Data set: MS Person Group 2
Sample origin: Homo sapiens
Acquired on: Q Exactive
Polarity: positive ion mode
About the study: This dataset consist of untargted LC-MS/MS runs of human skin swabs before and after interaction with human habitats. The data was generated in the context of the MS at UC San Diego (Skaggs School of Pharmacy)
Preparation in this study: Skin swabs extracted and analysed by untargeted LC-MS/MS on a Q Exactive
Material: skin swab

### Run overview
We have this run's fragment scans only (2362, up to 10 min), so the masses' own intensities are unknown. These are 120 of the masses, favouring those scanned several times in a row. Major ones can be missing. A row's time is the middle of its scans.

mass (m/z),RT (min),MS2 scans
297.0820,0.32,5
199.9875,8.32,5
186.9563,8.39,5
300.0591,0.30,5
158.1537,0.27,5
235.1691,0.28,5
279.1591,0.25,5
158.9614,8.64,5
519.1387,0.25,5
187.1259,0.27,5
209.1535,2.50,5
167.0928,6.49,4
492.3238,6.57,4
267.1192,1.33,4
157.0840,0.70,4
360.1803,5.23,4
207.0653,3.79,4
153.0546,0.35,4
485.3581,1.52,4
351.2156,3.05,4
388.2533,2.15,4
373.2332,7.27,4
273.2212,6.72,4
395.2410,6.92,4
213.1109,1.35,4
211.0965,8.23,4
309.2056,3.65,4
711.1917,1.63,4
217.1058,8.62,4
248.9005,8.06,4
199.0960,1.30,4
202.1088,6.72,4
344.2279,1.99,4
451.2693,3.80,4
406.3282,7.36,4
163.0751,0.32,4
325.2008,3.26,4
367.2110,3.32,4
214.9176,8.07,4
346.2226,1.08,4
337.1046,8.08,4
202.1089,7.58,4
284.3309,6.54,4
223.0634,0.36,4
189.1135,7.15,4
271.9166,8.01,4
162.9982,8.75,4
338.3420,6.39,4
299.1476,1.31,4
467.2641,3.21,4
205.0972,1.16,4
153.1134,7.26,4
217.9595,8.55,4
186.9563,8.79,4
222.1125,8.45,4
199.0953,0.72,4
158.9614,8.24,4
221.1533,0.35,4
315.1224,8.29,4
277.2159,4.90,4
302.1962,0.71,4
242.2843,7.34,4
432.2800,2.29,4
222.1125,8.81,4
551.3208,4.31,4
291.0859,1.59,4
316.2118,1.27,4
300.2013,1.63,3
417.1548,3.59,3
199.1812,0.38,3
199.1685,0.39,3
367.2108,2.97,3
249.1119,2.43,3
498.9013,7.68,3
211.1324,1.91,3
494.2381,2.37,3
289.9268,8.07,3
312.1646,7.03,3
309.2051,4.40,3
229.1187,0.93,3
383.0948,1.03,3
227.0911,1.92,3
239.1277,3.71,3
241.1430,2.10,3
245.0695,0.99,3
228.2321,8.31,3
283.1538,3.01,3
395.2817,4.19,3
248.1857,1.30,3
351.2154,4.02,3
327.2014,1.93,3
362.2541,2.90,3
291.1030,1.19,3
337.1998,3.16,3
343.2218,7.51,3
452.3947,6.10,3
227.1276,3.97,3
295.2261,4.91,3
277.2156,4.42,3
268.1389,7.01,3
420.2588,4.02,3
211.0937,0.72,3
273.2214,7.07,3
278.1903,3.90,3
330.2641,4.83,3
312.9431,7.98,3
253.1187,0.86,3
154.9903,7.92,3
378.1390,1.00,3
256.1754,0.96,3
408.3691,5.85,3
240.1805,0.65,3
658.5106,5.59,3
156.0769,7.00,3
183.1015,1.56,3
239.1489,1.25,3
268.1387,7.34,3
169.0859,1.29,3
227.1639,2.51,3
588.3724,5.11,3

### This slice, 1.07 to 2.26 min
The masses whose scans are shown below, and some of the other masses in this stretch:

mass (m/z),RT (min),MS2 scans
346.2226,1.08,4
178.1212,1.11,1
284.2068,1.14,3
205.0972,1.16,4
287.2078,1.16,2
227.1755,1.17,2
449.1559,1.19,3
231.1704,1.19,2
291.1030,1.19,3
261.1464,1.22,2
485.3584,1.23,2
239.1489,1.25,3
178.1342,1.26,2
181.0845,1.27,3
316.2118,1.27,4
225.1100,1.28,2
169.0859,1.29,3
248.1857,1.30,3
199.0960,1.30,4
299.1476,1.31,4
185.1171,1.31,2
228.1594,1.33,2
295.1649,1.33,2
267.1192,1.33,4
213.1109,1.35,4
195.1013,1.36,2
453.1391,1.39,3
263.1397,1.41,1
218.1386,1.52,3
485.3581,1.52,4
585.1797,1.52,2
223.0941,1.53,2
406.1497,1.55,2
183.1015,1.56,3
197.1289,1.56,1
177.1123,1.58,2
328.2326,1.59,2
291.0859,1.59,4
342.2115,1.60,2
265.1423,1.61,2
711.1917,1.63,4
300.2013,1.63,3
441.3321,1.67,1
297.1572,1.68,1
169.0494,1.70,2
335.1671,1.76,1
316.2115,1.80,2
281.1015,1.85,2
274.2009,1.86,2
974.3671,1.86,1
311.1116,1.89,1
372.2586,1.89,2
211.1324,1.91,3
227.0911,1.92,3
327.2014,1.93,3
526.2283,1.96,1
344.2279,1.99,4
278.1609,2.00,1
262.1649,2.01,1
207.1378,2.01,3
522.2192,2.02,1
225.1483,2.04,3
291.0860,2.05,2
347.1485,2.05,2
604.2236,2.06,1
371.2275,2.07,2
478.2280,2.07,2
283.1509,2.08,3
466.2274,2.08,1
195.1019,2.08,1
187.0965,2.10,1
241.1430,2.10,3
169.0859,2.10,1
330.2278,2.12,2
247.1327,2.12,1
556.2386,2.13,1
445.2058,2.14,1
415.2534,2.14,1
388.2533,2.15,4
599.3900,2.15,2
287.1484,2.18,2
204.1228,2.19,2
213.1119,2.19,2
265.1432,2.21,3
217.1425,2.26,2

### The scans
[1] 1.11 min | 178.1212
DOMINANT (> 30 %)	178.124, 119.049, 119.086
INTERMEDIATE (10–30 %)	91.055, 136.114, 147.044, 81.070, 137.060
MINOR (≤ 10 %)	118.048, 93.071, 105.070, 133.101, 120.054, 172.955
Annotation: Small ions: 133.101 C10H13+, 119.086 C9H11+, 105.070 C8H9+, 91.055 C7H7+, 81.070 C6H9+. Possible markers: 91.055 (benzyl or tropylium). No formula scored well. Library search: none.

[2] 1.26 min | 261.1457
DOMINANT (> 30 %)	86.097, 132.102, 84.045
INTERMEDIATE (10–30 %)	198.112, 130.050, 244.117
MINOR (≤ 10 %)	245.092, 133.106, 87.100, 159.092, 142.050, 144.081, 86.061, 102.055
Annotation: Tentatively gamma-Glutamylleucine, CC(C)CC(NC(=O)CCC(N)C(=O)O)C(=O)O or a related isomer (C11H20N2O5, [M+H]+). (p = 0.54). Likely class: Carboxylic acids and derivatives.
Peak assignments:
  84.045: C4H6NO+
  86.097: C5H12N+
  130.050: C5H8NO3+
  132.102: C6H14NO2+
  142.050: C6H8NO3+
  144.081: C10H10N+
  159.092: C10H11N2+
  198.112: C10H16NO3+ loss of CH5NO2
  244.117: C11H18NO5+ loss of NH3

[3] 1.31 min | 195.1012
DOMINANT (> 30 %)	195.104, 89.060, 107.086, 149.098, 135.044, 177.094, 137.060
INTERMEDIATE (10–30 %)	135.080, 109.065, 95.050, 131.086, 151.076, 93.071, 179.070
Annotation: Mass differences fit C2H4O2 to 135.080, CH2O2 + H2O to 131.086. Small ions: 151.076 C9H11O2+, 135.080 C9H11O+, 131.086 C10H11+, 109.065 C7H9O+, 107.086 C8H11+, 95.050 C6H7O+, 89.060 C4H9O2+. Possible markers: 89.060 (polyethylene glycol unit). No formula scored well. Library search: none.

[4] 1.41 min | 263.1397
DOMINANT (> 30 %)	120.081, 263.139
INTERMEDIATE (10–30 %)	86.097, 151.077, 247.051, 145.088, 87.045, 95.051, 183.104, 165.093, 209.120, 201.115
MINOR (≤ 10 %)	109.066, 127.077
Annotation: Likely formula C14H18N2O3 ([M+H]+, ion C14H19N2O3+). (p = 0.83). Likely class: Carboxylic acids and derivatives. This scan alone may not settle the call.
Peak assignments:
  86.097: C5H12N+
  120.081: C8H10N+
  145.088: C10H11N+•
  183.104: C13H13N+•
  201.115: C13H15NO+•
  263.139: precursor

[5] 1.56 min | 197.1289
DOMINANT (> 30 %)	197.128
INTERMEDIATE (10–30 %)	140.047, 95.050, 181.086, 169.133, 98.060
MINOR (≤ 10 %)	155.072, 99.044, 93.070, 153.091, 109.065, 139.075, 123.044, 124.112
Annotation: Ion formula probably C10H17N2O2+. (p = 0.83).
Peak assignments:
  93.070: C7H9+
  95.050: C6H7O+
  98.060: C5H8NO+ loss of C5H9NO
  99.044: C5H7O2+ loss of C5H10N2
  109.065: C7H9O+ loss of C3H8N2O
  123.044: C7H7O2+ loss of C3H10N2
  124.112: C8H14N+ loss of C2H3NO2
  139.075: C8H11O2+ loss of C2H6N2
  153.091: C9H13O2+ loss of CH4N2
  169.133: C9H17N2O+ loss of CO
  197.128: precursor

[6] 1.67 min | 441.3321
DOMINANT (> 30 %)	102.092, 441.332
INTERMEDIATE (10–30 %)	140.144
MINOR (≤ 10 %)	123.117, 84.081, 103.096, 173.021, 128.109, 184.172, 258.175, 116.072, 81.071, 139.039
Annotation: Likely formula C24H44N2O5 ([M+H]+, ion C24H45N2O5+). (p = 0.90). Likely class: Piperidines.
Possible structures for C24H44N2O5 [M+H]+ (probability):
  CC1(C)CC(OC(=O)CCC(=O)OC2CC(C)(C)N(CCO)C(C)(C)C2)CC(C)(C)N1 (in silico): 0.16
  not listed: 0.84
Peak assignments:
  84.081: C5H10N+
  102.092: C5H12NO+
  123.117: C9H15+
  140.144: C9H18N+
  441.332: precursor

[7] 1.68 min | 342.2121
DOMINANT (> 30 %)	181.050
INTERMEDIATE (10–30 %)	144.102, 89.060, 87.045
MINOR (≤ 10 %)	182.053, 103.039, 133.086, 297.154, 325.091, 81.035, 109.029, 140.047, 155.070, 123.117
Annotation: Ion formula probably C14H32NO8+. (p = 0.67).
Peak assignments:
  87.045: C4H7O2+
  89.060: C4H9O2+
  103.039: C4H7O3+
  109.029: C6H5O2+
  123.117: C9H15+
  133.086: C6H13O3+
  155.070: C8H11O3+
  181.050: C9H9O4+
  297.154: C12H25O8+ loss of C2H7N

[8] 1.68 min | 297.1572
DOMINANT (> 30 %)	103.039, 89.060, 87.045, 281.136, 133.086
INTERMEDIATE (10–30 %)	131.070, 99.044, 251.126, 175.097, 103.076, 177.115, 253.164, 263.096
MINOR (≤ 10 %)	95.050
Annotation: Probably not a sample metabolite as such: magnesium adduct ion, MgC17H23NO2+. (p = 0.78)

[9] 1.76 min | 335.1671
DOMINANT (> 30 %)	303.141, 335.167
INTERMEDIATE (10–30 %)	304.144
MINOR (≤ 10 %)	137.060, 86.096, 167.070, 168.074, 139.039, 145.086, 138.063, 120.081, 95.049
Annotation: Mass differences fit CH4O to 303.141. Tentative formulas, best first: C19H27O3S+ 0.26. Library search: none.

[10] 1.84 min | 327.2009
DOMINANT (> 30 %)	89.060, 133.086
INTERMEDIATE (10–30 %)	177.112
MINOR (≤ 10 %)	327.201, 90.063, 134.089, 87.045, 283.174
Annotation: Best structure, with high confidence: heptaethylene glycol, OCCOCCOCCOCCOCCOCCOCCO (C14H30O8, [M+H]+). (p = 0.96). Likely class: Organooxygen compounds.
Possible structures for C14H30O8 [M+H]+ (probability):
  heptaethylene glycol, OCCOCCOCCOCCOCCOCCOCCO: 0.96
  not listed: 0.04
Peak assignments:
  89.060: C4H9O2+ (piece *CCOCCO)
  133.086: C6H13O3+ (piece *CCOCCOCCO)
  177.112: C8H17O4+ (piece *CCOCCOCCOCCO)
  327.201: precursor

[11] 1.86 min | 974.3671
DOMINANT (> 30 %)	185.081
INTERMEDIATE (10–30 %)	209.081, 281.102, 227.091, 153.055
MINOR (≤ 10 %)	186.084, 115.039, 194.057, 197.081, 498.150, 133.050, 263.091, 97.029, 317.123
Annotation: Ion formula probably C40H64NO26+. (p = 0.67).
Peak assignments:
  97.029: C5H5O2+
  115.039: C5H7O3+
  133.050: C5H9O4+
  153.055: C8H9O3+
  185.081: C9H13O4+
  197.081: C10H13O4+
  209.081: C11H13O4+
  227.091: C11H15O5+
  263.091: C14H15O5+
  281.102: C14H17O6+
  317.123: C14H21O8+
  498.150: C36H20NO2+

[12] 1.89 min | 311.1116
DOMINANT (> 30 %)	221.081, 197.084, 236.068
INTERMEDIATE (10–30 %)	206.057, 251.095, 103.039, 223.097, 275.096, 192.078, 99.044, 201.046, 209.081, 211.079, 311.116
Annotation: Ion formula probably C15H19O7+. (p = 0.65).
Peak assignments:
  99.044: C5H7O2+
  103.039: C4H7O3+
  192.078: C11H12O3+•
  206.057: C11H10O4+•
  209.081: C11H13O4+
  221.081: C12H13O4+ loss of C3H6O3
  223.097: C12H15O4+ loss of C3H4O3
  236.068: C12H12O5+•
  311.116: precursor

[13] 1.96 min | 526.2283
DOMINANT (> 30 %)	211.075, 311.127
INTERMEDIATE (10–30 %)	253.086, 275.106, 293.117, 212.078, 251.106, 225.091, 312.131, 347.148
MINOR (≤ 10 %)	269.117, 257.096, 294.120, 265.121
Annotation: Likely formula C25H32O11 ([M+NH4]+, ion C25H36NO11+). (p = 0.94). Likely class: Diarylheptanoids.
Peak assignments:
  211.075: C14H11O2+
  225.091: C15H13O2+
  251.106: C17H15O2+
  253.086: C16H13O3+
  257.096: C19H13O+
  265.121: C18H17O2+
  269.117: C17H17O3+
  275.106: C19H15O2+
  347.148: C19H23O6+

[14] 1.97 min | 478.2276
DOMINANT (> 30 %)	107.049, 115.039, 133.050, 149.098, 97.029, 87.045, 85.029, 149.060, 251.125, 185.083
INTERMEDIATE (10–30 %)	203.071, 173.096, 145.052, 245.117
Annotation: Ion formula C21H36NO11+; adduct and structure open. (p = 0.96). Likely class: Fatty Acyls.
Peak assignments:
  85.029: C4H5O2+
  87.045: C4H7O2+
  97.029: C5H5O2+
  107.049: C7H7O+
  115.039: C5H7O3+
  133.050: C5H9O4+
  149.060: C9H9O2+
  173.096: C12H13O+
  185.083: C12H11NO+•
  203.071: C12H11O3+
  245.117: C15H17O3+

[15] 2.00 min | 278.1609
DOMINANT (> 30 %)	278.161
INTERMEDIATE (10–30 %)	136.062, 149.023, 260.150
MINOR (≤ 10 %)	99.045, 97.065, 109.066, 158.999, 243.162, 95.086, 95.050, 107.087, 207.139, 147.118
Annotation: Mass differences fit H2O to 260.150. Small ions: 136.062 C5H6N5+, 99.045 C5H7O2+, 97.065 C6H9O+, 95.086 C7H11+. Possible markers: 136.062 (protonated adenine). No formula scored well. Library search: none.

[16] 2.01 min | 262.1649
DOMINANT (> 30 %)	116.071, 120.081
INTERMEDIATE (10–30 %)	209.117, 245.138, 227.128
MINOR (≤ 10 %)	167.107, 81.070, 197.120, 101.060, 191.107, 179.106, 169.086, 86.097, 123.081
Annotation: Ion formula probably C12H24NO5+. (p = 0.59).
Peak assignments:
  81.070: C6H9+
  86.097: C5H12N+
  101.060: C5H9O2+
  116.071: C5H10NO2+
  120.081: C8H10N+
  167.107: C10H15O2+
  169.086: C9H13O3+
  179.106: C11H15O2+
  191.107: C12H15O2+
  209.117: C12H17O3+ loss of 2 H2O + NH3
  227.128: C12H19O4+ loss of H2O + NH3
  245.138: C12H21O5+ loss of NH3

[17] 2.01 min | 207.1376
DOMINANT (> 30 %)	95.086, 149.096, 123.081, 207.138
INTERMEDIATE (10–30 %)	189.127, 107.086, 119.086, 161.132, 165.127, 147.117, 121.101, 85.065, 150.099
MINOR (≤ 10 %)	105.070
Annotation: Ion formula C13H19O2+; adduct and structure open. (p = 1.00).
Peak assignments:
  85.065: C5H9O+
  95.086: C7H11+
  105.070: C8H9+
  107.086: C8H11+
  119.086: C9H11+ loss of C4H8O2
  121.101: C9H13+ loss of C4H6O2
  147.117: C11H15+ loss of C2H4O2
  149.096: C10H13O+ loss of C3H6O
  161.132: C12H17+ loss of CH2O2
  165.127: C11H17O+ loss of C2H2O
  189.127: C13H17O+ loss of H2O
  207.138: precursor

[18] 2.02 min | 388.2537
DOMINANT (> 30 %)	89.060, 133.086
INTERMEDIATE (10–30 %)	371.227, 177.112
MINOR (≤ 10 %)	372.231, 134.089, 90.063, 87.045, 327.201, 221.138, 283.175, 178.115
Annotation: Best structure, with high confidence: Octaethylene glycol, OCCOCCOCCOCCOCCOCCOCCOCCO (C16H34O9, [M+NH4]+). (p = 0.90). Likely class: Organooxygen compounds.
Possible structures for C16H34O9 [M+NH4]+ (probability):
  Octaethylene glycol, OCCOCCOCCOCCOCCOCCOCCOCCO: 0.90
  not listed: 0.10
Peak assignments:
  89.060: C4H9O2+ (piece *CCOCCO)
  133.086: C6H13O3+ (piece *CCOCCOCCO)
  177.112: C8H17O4+ (piece *CCOCCOCCOCCO)
  371.227: C16H35O9+ loss of NH3

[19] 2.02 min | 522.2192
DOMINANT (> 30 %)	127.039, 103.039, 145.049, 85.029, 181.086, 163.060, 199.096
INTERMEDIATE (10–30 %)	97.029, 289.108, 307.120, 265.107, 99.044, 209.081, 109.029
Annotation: Likely formula C22H32O13 ([M+NH4]+, ion C22H36NO13+). (p = 0.99).
Peak assignments:
  85.029: C4H5O2+
  97.029: C5H5O2+
  99.044: C5H7O2+
  103.039: C4H7O3+
  109.029: C6H5O2+
  127.039: C6H7O3+
  145.049: C6H9O4+
  163.060: C6H11O5+
  181.086: C10H13O3+
  199.096: C10H15O4+
  209.081: C11H13O4+
  265.107: C14H17O5+

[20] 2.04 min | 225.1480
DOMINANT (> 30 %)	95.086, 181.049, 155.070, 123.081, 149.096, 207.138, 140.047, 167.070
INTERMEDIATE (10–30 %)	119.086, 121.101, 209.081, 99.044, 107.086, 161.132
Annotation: Likely formula C13H20O3 ([M+H]+, ion C13H21O3+). (p = 0.96).
Peak assignments:
  95.086: C7H11+
  99.044: C5H7O2+
  107.086: C8H11+
  119.086: C9H11+
  121.101: C9H13+
  140.047: C7H8O3+•
  149.096: C10H13O+ loss of C3H8O2
  155.070: C8H11O3+ loss of C5H10
  161.132: C12H17+ loss of CH2O2 + H2O
  167.070: C9H11O3+ loss of C4H10
  207.138: C13H19O2+ loss of H2O

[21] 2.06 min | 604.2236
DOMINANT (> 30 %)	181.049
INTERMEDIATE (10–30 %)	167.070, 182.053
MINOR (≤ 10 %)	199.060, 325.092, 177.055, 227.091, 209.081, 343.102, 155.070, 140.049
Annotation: Likely formula C26H34O15 ([M+NH4]+, ion C26H38NO15+). (p = 1.00). Likely class: Tannins.
Possible structures for C26H34O15 [M+NH4]+ (probability):
  COc1cc(C(=O)OCC2OC(OC(CO)C(O)c3cc(OC)c(O)c(OC)c3)C(O)C(O)C2O)cc(OC)c1O: 0.45
  COc1cc(C(=O)OCC2OC(Oc3c(OC)cc(C(O)C(O)CO)cc3OC)C(O)C(O)C2O)cc(OC)c1O (in silico): 0.10
  not listed: 0.45
Peak assignments:
  155.070: C8H11O3+
  167.070: C9H11O3+
  177.055: C10H9O3+
  181.049: C9H9O4+
  199.060: C9H11O5+
  209.081: C11H13O4+
  227.091: C11H15O5+
  325.092: C15H17O8+
  343.102: C15H19O9+

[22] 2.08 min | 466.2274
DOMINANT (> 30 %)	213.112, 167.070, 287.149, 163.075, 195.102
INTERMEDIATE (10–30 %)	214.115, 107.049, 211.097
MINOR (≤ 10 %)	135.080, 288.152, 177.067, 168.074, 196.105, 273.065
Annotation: Likely formula C20H32O11 ([M+NH4]+, ion C20H36NO11+). (p = 1.00).
Possible structures for C20H32O11 [M+NH4]+ (probability):
  COc1cc(CCCO)cc(OC)c1OC(CO)COC1OC(CO)C(O)C(O)C1O (in silico): 0.14
  COc1cc(OC(CO)COC2OC(CO)C(O)C(O)C2O)c(OC)cc1CCCO: 0.06
  not listed: 0.80
Peak assignments:
  107.049: C7H7O+
  135.080: C9H11O+
  163.075: C10H11O2+
  167.070: C9H11O3+
  195.102: C11H15O3+
  211.097: C11H15O4+
  213.112: C11H17O4+
  287.149: C14H23O6+

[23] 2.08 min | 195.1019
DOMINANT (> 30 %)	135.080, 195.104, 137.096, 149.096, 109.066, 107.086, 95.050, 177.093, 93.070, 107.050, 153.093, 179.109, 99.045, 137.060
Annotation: Mass differences fit CH2O2 to 149.096, C2H4O2 to 135.080. Tentative formulas, best first: C11H15O3+ 0.88. Under C11H15O3+: assigned ions: 149.096 C10H13O+, 137.096 C9H13O+, 137.060 C8H9O2+, 135.080 C9H11O+, 107.086 C8H11+, 107.050 C7H7O+, 99.045 C5H7O2+, 95.050 C6H7O+, 93.070 C7H9+. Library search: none. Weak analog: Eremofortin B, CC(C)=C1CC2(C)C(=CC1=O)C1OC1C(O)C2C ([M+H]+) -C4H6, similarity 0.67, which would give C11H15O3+.

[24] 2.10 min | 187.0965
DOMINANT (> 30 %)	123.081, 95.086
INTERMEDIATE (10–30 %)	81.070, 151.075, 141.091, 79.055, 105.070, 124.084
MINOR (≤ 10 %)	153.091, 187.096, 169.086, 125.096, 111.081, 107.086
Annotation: Ion formula C9H15O4+; adduct and structure open. (p = 1.00).
Peak assignments:
  79.055: C6H7+
  81.070: C6H9+
  95.086: C7H11+ loss of C2H4O4
  105.070: C8H9+
  107.086: C8H11+ loss of CH4O4
  111.081: C7H11O+ loss of C2H4O3
  141.091: C8H13O2+ loss of CH2O2
  151.075: C9H11O2+ loss of 2 H2O
  169.086: C9H13O3+ loss of H2O
  187.096: precursor

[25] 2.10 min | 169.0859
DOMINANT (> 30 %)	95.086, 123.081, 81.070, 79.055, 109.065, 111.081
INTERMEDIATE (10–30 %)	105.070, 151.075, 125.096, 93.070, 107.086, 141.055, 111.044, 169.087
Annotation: Level 3: related to the [M+H]+ ion of Terrein, CCCC1CC(=O)C(=O)C1=O, with +CH2 (+14.0157 Da). Likely C9H12O3, observed as [M+H]+. The link is tentative.
Peak assignments:
  79.055: C6H7+ loss of C3H6O3
  81.070: C6H9+ loss of C3H4O3
  93.070: C7H9+ loss of C2H4O3
  95.086: C7H11+ loss of C2H2O3
  105.070: C8H9+ loss of CH2O2 + H2O
  107.086: C8H11+ loss of CH2O3
  109.065: C7H9O+ loss of C2H4O2
  111.044: C6H7O2+ loss of C3H6O
  111.081: C7H11O+ loss of C2H2O2
  151.075: C9H11O2+ loss of H2O
  169.087: precursor

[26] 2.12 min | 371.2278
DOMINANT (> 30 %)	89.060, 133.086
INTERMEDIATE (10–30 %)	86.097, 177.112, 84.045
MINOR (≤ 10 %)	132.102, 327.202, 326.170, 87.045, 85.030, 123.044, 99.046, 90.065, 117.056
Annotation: Appears at about the same time as scan 18, and the two masses fit one molecule, C16H34O9, as [M+NH4]+ there and [M+H]+ here. Without that clue: Small ions: 133.086 C6H13O3+, 132.102 C6H14NO2+, 123.044 C7H7O2+, 89.060 C4H9O2+, 87.045 C4H7O2+, 86.097 C5H12N+, 84.045 C4H6NO+. Possible markers: 133.086 (polyethylene glycol unit), 89.060 (polyethylene glycol unit), 86.097 (leucine or isoleucine immonium). No formula scored well. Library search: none.

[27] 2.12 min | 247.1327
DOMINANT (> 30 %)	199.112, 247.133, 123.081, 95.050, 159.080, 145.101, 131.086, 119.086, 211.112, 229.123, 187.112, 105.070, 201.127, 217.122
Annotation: Ion formula C15H19O3+; adduct and structure open. (p = 1.00).
Peak assignments:
  95.050: C6H7O+
  105.070: C8H9+
  119.086: C9H11+
  131.086: C10H11+
  145.101: C11H13+
  159.080: C11H11O+ loss of C4H8O2
  187.112: C13H15O+ loss of C2H4O2
  199.112: C14H15O+ loss of CH4O2
  201.127: C14H17O+ loss of CH2O2
  211.112: C15H15O+ loss of 2 H2O
  217.122: C14H17O2+ loss of CH2O
  229.123: C15H17O2+ loss of H2O
  247.133: precursor

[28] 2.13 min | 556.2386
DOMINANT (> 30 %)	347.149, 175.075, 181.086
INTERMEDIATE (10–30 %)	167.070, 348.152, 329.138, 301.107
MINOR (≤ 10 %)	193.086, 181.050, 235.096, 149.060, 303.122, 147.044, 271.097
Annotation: Likely formula C26H34O12 ([M+NH4]+, ion C26H38NO12+). (p = 0.99). Likely class: 2-arylbenzofuran flavonoids.
Peak assignments:
  147.044: C9H7O2+
  149.060: C9H9O2+
  167.070: C9H11O3+
  175.075: C11H11O2+
  181.050: C9H9O4+
  181.086: C10H13O3+
  193.086: C11H13O3+
  235.096: C13H15O4+
  271.097: C16H15O4+
  301.107: C17H17O5+
  303.122: C17H19O5+
  329.138: C19H21O5+
  347.149: C19H23O6+

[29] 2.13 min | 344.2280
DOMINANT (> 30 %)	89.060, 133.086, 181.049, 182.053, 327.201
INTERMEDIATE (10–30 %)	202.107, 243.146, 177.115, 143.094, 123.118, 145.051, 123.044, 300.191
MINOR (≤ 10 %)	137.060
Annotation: This mass peaks at the same time as that of scan 10, and together they fit one molecule, C14H30O8, as [M+H]+ there and [M+NH4]+ here. The ion is then C14H34NO8+.
Peak assignments:
  89.060: C4H9O2+
  123.044: C7H7O2+
  133.086: C6H13O3+
  137.060: C8H9O2+
  177.115: C11H15NO+•
  327.201: C14H31O8+ loss of NH3

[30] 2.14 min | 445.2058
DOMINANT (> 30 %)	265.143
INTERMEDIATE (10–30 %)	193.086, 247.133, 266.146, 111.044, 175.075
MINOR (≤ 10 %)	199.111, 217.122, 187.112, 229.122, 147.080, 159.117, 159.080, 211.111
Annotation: [M+H]+ of C21H32O10; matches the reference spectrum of CC(C=CC1(O)C2(C)COC1(C)CC(OC1OC(CO)C(O)C(O)C1O)C2)=CC(=O)O. Regioisomers cannot be ruled out by MS2. Belongs to Prenol lipids.
Peak assignments:
  111.044: C6H7O2+
  147.080: C10H11O+
  159.080: C11H11O+
  159.117: C12H15+
  175.075: C11H11O2+
  187.112: C13H15O+
  193.086: C11H13O3+
  199.111: C14H15O+
  211.111: C15H15O+
  217.122: C14H17O2+
  229.122: C15H17O2+
  247.133: C15H19O3+
  265.143: C15H21O4+

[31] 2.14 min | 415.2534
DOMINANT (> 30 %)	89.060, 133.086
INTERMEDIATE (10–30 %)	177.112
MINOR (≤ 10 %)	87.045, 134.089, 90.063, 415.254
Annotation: Level 3: C18H38O10 | [M+H]+ | Nonaethylene glycol or isomer | O(CCOCCO)CCOCCOCCOCCOCCOCCOCCO. Compound class: Organic oxygen compounds > Organooxygen compounds.
Peak assignments:
  87.045: C4H7O2+
  89.060: C4H9O2+
  133.086: C6H13O3+
  177.112: C8H17O4+
  415.254: precursor

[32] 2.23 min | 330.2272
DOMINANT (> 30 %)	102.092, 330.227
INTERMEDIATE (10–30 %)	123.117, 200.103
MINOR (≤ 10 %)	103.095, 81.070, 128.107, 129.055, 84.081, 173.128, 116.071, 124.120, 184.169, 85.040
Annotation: Likely formula C17H31NO5 ([M+H]+, ion C17H32NO5+). (p = 0.90). Likely class: Fatty Acyls.
Possible structures for C17H31NO5 [M+H]+ (probability):
  CCOC(=O)CCC(=O)OC1CC(C)(C)N(CCO)C(C)(C)C1 (in silico): 0.20
  CCOC(=O)CCC(=O)OC(C)N1C(C)(C)CC(O)CC1(C)C: 0.03
  not listed: 0.77
Peak assignments:
  81.070: C6H9+
  102.092: C5H12NO+
  123.117: C9H15+
  128.107: C7H14NO+
  330.227: precursor

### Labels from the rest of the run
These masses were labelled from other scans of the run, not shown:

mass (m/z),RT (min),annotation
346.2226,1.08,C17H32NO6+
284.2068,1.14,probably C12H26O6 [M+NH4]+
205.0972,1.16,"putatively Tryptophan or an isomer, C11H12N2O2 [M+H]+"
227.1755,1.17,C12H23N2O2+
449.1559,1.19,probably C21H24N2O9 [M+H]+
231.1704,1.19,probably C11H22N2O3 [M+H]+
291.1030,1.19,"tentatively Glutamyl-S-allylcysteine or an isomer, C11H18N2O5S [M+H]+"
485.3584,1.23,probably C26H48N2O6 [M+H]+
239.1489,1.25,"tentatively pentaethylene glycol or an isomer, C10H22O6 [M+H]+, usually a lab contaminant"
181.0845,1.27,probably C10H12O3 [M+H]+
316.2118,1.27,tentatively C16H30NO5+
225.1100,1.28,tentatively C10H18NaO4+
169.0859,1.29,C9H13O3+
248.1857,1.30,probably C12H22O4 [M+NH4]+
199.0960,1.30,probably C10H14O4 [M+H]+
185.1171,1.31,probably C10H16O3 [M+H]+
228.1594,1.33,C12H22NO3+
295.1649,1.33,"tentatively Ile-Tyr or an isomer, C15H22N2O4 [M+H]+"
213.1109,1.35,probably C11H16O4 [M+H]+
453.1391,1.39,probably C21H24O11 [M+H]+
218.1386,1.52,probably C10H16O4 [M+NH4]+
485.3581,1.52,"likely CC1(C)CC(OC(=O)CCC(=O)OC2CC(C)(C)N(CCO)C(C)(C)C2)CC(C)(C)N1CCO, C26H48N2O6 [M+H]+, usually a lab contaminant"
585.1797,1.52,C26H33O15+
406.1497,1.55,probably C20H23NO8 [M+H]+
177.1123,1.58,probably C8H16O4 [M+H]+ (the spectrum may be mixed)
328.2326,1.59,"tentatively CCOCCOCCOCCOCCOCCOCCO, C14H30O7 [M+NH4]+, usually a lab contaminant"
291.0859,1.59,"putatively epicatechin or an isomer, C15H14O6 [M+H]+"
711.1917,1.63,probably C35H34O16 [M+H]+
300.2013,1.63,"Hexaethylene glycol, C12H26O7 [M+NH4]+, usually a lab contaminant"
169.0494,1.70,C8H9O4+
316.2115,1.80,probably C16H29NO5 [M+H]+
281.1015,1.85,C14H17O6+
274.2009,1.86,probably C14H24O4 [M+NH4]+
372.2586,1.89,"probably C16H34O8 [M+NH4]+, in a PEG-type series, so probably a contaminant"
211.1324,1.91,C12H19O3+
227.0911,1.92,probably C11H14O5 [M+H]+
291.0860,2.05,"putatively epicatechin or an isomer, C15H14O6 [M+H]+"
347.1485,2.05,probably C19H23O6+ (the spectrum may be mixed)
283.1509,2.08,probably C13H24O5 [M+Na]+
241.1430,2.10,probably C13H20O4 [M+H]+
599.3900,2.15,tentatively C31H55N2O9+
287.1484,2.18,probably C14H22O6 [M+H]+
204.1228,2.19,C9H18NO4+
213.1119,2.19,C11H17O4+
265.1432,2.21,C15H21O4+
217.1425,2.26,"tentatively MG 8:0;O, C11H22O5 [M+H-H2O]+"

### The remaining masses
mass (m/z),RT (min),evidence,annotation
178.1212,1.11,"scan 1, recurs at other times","no label (perhaps background, or a peak's tail)"
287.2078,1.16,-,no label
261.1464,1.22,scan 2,"tentatively gamma-Glutamylleucine or an isomer, C11H20N2O5 [M+H]+"
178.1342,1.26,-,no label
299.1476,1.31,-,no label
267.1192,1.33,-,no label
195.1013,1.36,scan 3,no label
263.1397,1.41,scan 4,probably C14H18N2O3 [M+H]+
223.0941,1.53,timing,probably [M+Na]+ of the molecule that gives 218.1386 (C10H16O4)
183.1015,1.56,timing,probably [M+H-H2O]+ of the molecule that gives 218.1386 (C10H16O4)
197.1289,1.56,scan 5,tentatively C10H17N2O2+
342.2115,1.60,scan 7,tentatively C14H32NO8+
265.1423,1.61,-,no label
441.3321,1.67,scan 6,probably C24H44N2O5 [M+H]+
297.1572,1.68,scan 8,probably a magnesium adduct ion
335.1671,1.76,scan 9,no label
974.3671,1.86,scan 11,tentatively C40H64NO26+
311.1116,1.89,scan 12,tentatively C15H19O7+
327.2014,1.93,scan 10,"heptaethylene glycol, C14H30O8 [M+H]+, usually a lab contaminant"
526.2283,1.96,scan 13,probably C25H32O11 [M+NH4]+
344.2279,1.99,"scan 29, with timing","probably [M+NH4]+ of the molecule that gives 327.2014 (heptaethylene glycol), usually a lab contaminant"
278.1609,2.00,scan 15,no label
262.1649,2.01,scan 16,tentatively C12H24NO5+
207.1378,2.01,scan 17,C13H19O2+
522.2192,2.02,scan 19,probably C22H32O13 [M+NH4]+
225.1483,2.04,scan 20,probably C13H20O3 [M+H]+
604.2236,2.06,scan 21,probably C26H34O15 [M+NH4]+
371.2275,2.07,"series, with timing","probably [M+H]+ of the molecule that gives 388.2533 (Octaethylene glycol), usually a lab contaminant"
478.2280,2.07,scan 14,C21H36NO11+
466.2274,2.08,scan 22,probably C20H32O11 [M+NH4]+
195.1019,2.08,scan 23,no label
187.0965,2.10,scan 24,C9H15O4+
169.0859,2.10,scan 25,probably C9H12O3 [M+H]+
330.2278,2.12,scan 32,probably C17H31NO5 [M+H]+
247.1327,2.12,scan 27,C15H19O3+
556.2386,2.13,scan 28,probably C26H34O12 [M+NH4]+
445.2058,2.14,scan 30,"putatively CC(C=CC1(O)C2(C)COC1(C)CC(OC1OC(CO)C(O)C(O)C1O)C2)=CC(=O)O or an isomer, C21H32O10 [M+H]+"
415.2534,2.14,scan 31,"tentatively Nonaethylene glycol or an isomer, C18H38O10 [M+H]+, usually a lab contaminant"
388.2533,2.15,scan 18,"Octaethylene glycol, C16H34O9 [M+NH4]+, usually a lab contaminant"

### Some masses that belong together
- At 1.52 min, 3 masses probably come from one molecule, C10H16O4: 218.1386 [M+NH4]+, 223.0941 [M+Na]+ and 183.1015 [M+H-H2O]+.
- At 1.93 min, 2 masses probably come from one molecule, heptaethylene glycol (C14H30O8), usually a lab contaminant: 327.2014 [M+H]+ and 344.2279 [M+NH4]+.
- At 2.15 min, 2 masses probably come from one molecule, Octaethylene glycol (C16H34O9), usually a lab contaminant: 388.2533 [M+NH4]+ and 371.2275 [M+H]+.